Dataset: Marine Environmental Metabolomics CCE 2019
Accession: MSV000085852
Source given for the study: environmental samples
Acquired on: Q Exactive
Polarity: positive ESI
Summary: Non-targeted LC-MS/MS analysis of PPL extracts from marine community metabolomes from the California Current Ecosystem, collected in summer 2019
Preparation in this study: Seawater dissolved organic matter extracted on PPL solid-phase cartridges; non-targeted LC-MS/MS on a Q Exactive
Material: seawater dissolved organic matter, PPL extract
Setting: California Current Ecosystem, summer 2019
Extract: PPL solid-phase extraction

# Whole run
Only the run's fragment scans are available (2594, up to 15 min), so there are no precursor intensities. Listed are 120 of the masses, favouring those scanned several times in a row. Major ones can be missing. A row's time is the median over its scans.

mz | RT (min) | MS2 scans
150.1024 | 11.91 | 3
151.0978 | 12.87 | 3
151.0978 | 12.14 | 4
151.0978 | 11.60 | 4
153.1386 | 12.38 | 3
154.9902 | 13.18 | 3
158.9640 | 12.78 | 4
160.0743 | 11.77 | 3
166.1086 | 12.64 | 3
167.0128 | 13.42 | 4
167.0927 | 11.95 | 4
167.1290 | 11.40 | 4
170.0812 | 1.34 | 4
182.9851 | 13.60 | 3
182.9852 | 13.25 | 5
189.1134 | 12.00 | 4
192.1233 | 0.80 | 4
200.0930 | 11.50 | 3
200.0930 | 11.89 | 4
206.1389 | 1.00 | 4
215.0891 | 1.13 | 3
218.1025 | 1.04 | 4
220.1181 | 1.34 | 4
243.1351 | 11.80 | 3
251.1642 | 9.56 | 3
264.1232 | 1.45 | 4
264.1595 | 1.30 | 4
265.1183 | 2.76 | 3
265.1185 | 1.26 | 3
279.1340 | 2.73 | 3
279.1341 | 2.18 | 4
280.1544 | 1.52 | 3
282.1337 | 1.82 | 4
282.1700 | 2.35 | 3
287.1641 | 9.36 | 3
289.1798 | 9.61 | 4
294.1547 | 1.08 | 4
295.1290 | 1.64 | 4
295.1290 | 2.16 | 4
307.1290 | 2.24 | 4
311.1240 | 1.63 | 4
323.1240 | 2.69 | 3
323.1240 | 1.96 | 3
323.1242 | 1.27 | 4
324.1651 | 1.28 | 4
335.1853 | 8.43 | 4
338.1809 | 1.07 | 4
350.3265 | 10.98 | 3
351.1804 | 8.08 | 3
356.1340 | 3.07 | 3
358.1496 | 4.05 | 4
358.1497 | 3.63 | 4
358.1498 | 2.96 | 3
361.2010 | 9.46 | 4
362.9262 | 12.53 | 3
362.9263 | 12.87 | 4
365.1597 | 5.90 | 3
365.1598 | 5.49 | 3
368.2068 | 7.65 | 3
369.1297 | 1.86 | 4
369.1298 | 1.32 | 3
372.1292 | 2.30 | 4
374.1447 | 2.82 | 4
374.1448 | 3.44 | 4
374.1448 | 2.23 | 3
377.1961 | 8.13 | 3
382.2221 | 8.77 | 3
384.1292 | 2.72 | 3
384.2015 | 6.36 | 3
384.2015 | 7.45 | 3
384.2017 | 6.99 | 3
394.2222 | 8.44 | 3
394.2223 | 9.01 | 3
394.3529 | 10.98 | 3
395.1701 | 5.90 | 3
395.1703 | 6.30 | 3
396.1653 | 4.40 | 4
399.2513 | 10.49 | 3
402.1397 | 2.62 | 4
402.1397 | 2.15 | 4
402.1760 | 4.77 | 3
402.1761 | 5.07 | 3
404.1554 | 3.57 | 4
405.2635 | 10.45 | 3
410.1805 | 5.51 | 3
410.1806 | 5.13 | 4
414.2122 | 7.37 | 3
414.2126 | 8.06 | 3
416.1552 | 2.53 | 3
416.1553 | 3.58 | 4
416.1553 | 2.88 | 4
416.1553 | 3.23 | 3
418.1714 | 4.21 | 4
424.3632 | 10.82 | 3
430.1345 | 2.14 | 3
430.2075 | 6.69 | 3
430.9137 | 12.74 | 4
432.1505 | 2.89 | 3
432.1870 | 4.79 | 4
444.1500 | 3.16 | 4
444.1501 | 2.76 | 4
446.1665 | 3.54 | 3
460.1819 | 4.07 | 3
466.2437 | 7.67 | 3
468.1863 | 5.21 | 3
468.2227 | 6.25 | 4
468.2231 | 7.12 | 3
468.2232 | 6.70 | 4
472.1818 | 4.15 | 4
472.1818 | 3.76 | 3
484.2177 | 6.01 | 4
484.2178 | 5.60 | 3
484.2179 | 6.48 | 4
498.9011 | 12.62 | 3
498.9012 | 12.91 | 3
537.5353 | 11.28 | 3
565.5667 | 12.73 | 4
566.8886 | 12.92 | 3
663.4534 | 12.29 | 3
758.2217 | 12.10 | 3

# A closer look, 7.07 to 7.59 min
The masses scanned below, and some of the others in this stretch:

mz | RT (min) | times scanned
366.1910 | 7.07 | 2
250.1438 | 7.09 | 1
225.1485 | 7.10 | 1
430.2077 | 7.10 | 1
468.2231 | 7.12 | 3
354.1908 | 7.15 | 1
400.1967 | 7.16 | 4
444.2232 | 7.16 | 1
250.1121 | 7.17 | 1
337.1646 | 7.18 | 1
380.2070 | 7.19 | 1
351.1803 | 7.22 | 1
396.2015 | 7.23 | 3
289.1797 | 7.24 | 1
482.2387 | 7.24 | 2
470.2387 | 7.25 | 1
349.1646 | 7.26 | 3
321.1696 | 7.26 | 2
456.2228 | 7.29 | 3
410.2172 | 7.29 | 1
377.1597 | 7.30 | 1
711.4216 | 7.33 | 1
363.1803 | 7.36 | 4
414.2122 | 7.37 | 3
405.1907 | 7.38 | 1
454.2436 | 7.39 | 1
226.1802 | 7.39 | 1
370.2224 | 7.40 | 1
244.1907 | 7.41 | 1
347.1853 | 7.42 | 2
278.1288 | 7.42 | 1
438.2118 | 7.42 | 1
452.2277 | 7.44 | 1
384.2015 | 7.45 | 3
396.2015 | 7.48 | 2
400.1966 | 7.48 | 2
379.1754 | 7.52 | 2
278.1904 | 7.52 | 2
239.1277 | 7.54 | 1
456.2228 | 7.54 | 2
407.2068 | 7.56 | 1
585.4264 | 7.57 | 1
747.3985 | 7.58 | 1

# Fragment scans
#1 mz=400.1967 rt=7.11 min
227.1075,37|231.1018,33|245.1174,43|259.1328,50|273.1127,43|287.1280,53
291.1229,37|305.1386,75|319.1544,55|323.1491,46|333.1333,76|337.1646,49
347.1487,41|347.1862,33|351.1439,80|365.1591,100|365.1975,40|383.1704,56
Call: Ion C19H30NO8+, likely [M+NH4]+ of C19H26O8; structure open. Confidence 0.99.

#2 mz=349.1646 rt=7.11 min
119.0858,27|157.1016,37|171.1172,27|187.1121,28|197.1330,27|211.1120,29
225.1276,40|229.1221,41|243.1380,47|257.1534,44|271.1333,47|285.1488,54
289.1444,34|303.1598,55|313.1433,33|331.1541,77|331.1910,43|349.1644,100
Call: Ion formula C19H25O6+; adduct and structure open. Confidence 1.00.

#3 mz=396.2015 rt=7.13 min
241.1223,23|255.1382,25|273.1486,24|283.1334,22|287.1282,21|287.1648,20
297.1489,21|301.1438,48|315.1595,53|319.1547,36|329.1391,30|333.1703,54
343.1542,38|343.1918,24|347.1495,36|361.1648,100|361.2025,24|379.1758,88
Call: Ion C20H30NO7+, likely [M+NH4]+ of C20H26O7; structure open. Confidence 0.97.

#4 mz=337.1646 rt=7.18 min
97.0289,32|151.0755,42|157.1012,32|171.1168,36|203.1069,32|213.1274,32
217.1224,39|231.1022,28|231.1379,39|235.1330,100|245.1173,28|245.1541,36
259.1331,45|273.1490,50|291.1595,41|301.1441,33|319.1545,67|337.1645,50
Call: Ion formula C18H25O6+; adduct and structure open. Confidence 1.00.

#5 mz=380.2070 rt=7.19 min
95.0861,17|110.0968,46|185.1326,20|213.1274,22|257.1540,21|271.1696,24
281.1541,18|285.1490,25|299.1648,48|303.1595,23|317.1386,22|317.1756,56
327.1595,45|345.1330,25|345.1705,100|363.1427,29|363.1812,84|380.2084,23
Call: Formula only (level 4): ion C20H30NO6+; adduct uncertain.

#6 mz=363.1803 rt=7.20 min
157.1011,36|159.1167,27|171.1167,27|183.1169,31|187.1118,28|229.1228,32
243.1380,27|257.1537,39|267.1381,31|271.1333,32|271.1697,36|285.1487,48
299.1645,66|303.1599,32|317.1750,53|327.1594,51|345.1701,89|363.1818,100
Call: Peaks explained: 345.1701 C20H25O5+, 327.1594 C20H23O4+, 317.1750 C19H25O4+, 299.1645 C19H23O3+, 285.1487 C18H21O3+, 257.1537 C17H21O2+. Ion formula C20H27O6+; adduct and structure open. Confidence 1.00.

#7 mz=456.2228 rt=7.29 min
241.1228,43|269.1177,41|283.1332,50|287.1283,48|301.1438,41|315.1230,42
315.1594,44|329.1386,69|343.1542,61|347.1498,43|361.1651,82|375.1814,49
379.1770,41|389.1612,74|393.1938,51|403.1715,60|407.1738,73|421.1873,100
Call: Assigned ions: 421.1873 C22H29O8+, 389.1612 C21H25O7+, 361.1651 C20H25O6+, 329.1386 C19H21O5+. Ion C22H34NO9+, likely [M+NH4]+ of C22H30O9; structure open. Confidence 0.97.

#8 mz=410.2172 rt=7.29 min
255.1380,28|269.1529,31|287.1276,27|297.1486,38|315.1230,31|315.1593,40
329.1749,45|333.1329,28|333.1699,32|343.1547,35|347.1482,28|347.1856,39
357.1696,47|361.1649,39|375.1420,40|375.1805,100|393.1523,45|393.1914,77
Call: Assigned product ions: 393.1914 C21H29O7+, 375.1805 C21H27O6+, 357.1696 C21H25O5+, 329.1749 C20H25O4+. Ion C21H32NO7+, likely [M+NH4]+ of C21H28O7; structure open. Confidence 0.96.

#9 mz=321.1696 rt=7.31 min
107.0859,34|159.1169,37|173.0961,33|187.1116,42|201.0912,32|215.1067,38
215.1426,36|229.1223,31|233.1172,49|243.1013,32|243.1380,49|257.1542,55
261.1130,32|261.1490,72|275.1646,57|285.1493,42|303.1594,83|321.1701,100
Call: Assigned ions: 303.1594 C18H23O4+, 261.1490 C16H21O3+. Ion formula C18H25O5+; adduct and structure open. Confidence 1.00.

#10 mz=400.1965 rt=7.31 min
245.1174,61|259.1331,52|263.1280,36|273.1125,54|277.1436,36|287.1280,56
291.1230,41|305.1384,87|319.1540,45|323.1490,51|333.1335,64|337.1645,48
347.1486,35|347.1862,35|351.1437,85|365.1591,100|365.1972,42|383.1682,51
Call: Ion C19H30NO8+, likely [M+NH4]+ of C19H26O8; structure open. Confidence 0.98.

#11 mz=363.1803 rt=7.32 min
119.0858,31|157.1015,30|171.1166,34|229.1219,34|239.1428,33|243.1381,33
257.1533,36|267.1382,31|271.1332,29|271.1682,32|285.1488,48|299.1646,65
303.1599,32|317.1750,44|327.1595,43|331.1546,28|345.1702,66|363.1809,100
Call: Ion formula C20H27O6+; adduct and structure open. Confidence 1.00.

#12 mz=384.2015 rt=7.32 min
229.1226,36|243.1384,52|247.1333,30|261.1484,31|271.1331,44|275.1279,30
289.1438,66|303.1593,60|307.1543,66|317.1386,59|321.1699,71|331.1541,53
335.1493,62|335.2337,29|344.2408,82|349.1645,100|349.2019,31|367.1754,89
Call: Peaks explained: 367.1754 C19H27O7+, 349.1645 C19H25O6+. Ion formula C19H30NO7+; adduct and structure open. Confidence 0.94.

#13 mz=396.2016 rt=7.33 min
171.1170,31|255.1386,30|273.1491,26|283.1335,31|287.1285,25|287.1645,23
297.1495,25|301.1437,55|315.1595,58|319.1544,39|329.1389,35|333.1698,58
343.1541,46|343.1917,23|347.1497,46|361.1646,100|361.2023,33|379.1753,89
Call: Ion formula C20H30NO7+; adduct and structure open. Confidence 1.00.

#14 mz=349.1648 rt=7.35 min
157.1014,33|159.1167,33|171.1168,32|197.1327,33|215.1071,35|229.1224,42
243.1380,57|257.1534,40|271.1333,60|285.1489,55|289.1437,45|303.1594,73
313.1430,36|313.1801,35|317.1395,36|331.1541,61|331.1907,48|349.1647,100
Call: Fragment formulas: 331.1541 C19H23O5+, 303.1594 C18H23O4+, 271.1333 C17H19O3+, 243.1380 C16H19O2+. Ion formula C19H25O6+; adduct and structure open. Confidence 1.00.

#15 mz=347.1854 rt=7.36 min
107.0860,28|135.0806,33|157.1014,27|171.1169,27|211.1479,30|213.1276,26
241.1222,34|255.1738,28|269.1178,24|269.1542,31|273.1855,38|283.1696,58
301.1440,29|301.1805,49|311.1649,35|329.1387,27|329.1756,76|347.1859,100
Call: Ion formula C20H27O5+; adduct and structure open. Confidence 1.00.

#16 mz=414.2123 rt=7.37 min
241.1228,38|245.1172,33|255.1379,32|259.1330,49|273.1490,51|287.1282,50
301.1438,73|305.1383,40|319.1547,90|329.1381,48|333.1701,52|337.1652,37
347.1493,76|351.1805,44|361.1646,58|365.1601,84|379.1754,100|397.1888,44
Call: Ion C20H32NO8+, likely [M+NH4]+ of C20H28O8; structure open. Confidence 0.98.

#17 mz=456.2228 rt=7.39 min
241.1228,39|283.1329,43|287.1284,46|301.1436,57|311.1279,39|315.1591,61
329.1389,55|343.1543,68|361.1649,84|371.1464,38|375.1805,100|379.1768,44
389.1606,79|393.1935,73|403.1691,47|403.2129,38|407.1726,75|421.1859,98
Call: Ion C22H34NO9+, likely [M+NH4]+ of C22H30O9; structure open. Confidence 0.97.

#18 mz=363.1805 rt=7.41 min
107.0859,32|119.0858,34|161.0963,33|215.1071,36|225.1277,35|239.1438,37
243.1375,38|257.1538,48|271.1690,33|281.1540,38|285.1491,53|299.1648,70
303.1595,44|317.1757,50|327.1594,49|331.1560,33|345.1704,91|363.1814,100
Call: Ion formula C20H27O6+; adduct and structure open. Confidence 1.00.

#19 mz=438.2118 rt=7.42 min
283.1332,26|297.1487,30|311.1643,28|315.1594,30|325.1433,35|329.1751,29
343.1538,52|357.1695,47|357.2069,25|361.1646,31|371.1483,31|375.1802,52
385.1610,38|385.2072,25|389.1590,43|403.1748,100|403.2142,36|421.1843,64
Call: Assigned product ions: 403.1748 C22H27O7+, 343.1538 C20H23O5+. Ion C22H32NO8+, likely [M+NH4]+ of C22H28O8; structure open. Confidence 0.96.

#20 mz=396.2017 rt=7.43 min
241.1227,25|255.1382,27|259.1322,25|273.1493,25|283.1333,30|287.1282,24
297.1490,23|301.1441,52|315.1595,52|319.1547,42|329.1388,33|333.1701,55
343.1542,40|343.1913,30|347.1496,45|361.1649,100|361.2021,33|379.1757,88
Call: Ion C20H30NO7+, likely [M+NH4]+ of C20H26O7; structure open. Confidence 0.98.

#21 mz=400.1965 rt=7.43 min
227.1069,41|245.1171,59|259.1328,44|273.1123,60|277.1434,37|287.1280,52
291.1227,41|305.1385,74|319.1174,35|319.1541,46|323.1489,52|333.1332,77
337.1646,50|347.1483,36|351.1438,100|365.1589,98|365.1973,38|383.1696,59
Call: Ion C19H30NO8+, likely [M+NH4]+ of C19H26O8; structure open. Confidence 0.97.

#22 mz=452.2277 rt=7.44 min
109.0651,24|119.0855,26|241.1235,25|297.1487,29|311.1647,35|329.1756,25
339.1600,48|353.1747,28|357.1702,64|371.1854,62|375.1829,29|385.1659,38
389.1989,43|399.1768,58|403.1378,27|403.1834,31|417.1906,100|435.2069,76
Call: Assigned ions: 417.1906 C23H29O7+, 371.1854 C22H27O5+, 357.1702 C21H25O5+, 339.1600 C21H23O4+. Ion C23H34NO8+, likely [M+NH4]+ of C23H30O8; structure open. Confidence 0.97.

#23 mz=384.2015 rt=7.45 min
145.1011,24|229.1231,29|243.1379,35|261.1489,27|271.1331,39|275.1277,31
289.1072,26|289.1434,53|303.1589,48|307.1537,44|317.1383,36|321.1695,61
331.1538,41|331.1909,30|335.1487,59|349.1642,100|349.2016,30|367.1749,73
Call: Assigned product ions: 367.1749 C19H27O7+, 349.1642 C19H25O6+, 335.1487 C18H23O6+, 321.1695 C18H25O5+. Ion C19H30NO7+, likely [M+NH4]+ of C19H26O7; structure open. Confidence 0.97.

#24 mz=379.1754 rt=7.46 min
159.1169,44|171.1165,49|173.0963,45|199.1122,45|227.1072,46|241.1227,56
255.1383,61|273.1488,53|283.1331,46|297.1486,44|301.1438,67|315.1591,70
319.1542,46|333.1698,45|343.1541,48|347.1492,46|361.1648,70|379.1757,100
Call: Ion formula C20H27O7+; adduct and structure open. Confidence 1.00.

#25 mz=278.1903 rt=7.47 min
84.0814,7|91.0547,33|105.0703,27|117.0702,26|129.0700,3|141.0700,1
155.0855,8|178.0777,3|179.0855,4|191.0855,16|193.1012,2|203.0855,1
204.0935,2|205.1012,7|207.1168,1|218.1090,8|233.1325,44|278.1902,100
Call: [M+H]+, C20H23N, CN(C)CCC=C1c2ccccc2CCc2ccccc21, Amitriptyline [level 2]

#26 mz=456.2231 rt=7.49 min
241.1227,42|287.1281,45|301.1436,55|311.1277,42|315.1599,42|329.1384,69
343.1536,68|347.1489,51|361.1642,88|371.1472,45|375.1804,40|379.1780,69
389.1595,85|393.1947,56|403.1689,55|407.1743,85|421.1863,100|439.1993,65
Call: Ion C22H34NO9+, likely [M+NH4]+ of C22H30O9; structure open. Confidence 0.97.

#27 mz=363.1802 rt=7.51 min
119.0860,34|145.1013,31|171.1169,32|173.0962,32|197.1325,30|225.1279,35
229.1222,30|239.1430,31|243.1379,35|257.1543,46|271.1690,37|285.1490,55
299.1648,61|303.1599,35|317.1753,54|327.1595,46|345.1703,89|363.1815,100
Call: Ion formula C20H27O6+; adduct and structure open. Confidence 1.00.

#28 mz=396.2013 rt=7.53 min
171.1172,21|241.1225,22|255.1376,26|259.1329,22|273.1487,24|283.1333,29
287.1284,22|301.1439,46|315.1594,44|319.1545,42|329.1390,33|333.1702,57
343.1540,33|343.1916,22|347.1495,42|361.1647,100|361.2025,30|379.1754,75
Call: Peaks explained: 379.1754 C20H27O7+, 361.1647 C20H25O6+, 333.1702 C19H25O5+. Ion C20H30NO7+, likely [M+NH4]+ of C20H26O7; structure open. Confidence 0.98.

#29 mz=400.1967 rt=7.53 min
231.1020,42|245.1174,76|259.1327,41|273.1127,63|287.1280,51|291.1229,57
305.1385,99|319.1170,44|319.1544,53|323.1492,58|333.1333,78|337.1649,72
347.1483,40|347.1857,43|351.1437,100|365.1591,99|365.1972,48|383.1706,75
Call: Ion C19H30NO8+, likely [M+NH4]+ of C19H26O8; structure open. Confidence 0.97.

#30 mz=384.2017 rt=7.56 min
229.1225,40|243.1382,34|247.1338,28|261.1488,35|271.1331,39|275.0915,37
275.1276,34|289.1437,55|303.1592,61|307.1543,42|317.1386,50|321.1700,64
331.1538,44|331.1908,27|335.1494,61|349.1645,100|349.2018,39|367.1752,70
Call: Ion C19H30NO7+, likely [M+NH4]+ of C19H26O7; structure open. Confidence 0.97.

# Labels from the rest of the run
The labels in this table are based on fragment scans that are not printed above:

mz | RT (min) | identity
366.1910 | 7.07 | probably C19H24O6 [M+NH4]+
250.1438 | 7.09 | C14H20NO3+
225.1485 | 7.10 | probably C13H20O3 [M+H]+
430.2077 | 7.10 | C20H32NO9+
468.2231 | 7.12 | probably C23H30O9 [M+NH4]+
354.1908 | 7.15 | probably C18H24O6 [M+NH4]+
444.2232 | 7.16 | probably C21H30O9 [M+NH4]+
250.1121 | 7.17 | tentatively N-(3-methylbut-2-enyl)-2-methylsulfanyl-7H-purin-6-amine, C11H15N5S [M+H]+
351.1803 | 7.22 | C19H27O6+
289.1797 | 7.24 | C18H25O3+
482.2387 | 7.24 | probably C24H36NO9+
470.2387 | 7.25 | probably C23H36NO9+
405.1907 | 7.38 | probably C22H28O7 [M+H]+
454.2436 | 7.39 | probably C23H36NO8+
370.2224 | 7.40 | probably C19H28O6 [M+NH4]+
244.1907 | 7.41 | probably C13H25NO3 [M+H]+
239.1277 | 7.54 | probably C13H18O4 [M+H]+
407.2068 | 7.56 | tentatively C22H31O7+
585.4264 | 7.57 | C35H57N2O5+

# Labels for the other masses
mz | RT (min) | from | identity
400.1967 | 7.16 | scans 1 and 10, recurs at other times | probably C19H26O8 [M+NH4]+ (perhaps background, or a peak's tail)
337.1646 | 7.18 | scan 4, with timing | probably [M+H]+ of the molecule that gives 354.1908 (C18H24O6)
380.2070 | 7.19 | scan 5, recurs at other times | C20H30NO6+ (perhaps background, or a peak's tail)
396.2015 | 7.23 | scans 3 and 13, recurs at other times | probably C20H26O7 [M+NH4]+ (perhaps background, or a peak's tail)
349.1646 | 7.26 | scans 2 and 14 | C19H25O6+
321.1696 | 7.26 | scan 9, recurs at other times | C18H25O5+ (perhaps background, or a peak's tail)
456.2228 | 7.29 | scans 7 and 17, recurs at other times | probably C22H30O9 [M+NH4]+ (perhaps background, or a peak's tail)
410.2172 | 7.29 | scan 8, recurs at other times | probably C21H28O7 [M+NH4]+ (perhaps background, or a peak's tail)
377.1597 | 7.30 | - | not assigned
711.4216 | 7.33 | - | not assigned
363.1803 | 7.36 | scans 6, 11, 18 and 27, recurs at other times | C20H27O6+ (perhaps background, or a peak's tail)
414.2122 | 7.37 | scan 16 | probably C20H28O8 [M+NH4]+
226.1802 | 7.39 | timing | probably [M+H-H2O]+ of the molecule that gives 244.1907 (C13H25NO3)
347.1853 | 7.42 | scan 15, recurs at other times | C20H27O5+ (perhaps background, or a peak's tail)
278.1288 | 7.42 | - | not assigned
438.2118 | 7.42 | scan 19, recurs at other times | probably C22H28O8 [M+NH4]+ (perhaps background, or a peak's tail)
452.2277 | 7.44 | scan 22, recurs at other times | probably C23H30O8 [M+NH4]+ (perhaps background, or a peak's tail)
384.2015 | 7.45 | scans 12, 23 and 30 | probably C19H26O7 [M+NH4]+
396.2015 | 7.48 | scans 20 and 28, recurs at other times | probably C20H26O7 [M+NH4]+ (perhaps background, or a peak's tail)
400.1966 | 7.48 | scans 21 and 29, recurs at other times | probably C19H26O8 [M+NH4]+ (perhaps background, or a peak's tail)
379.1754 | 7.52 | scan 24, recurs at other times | C20H27O7+ (perhaps background, or a peak's tail)
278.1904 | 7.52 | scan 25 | putatively Amitriptyline, C20H23N [M+H]+
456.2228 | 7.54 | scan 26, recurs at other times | probably C22H30O9 [M+NH4]+ (perhaps background, or a peak's tail)
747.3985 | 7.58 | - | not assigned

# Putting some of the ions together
- At 7.15 min, 2 masses probably come from one molecule, C18H24O6: 354.1908 [M+NH4]+ and 337.1646 [M+H]+.
- At 7.41 min, 2 masses probably come from one molecule, C13H25NO3: 244.1907 [M+H]+ and 226.1802 [M+H-H2O]+.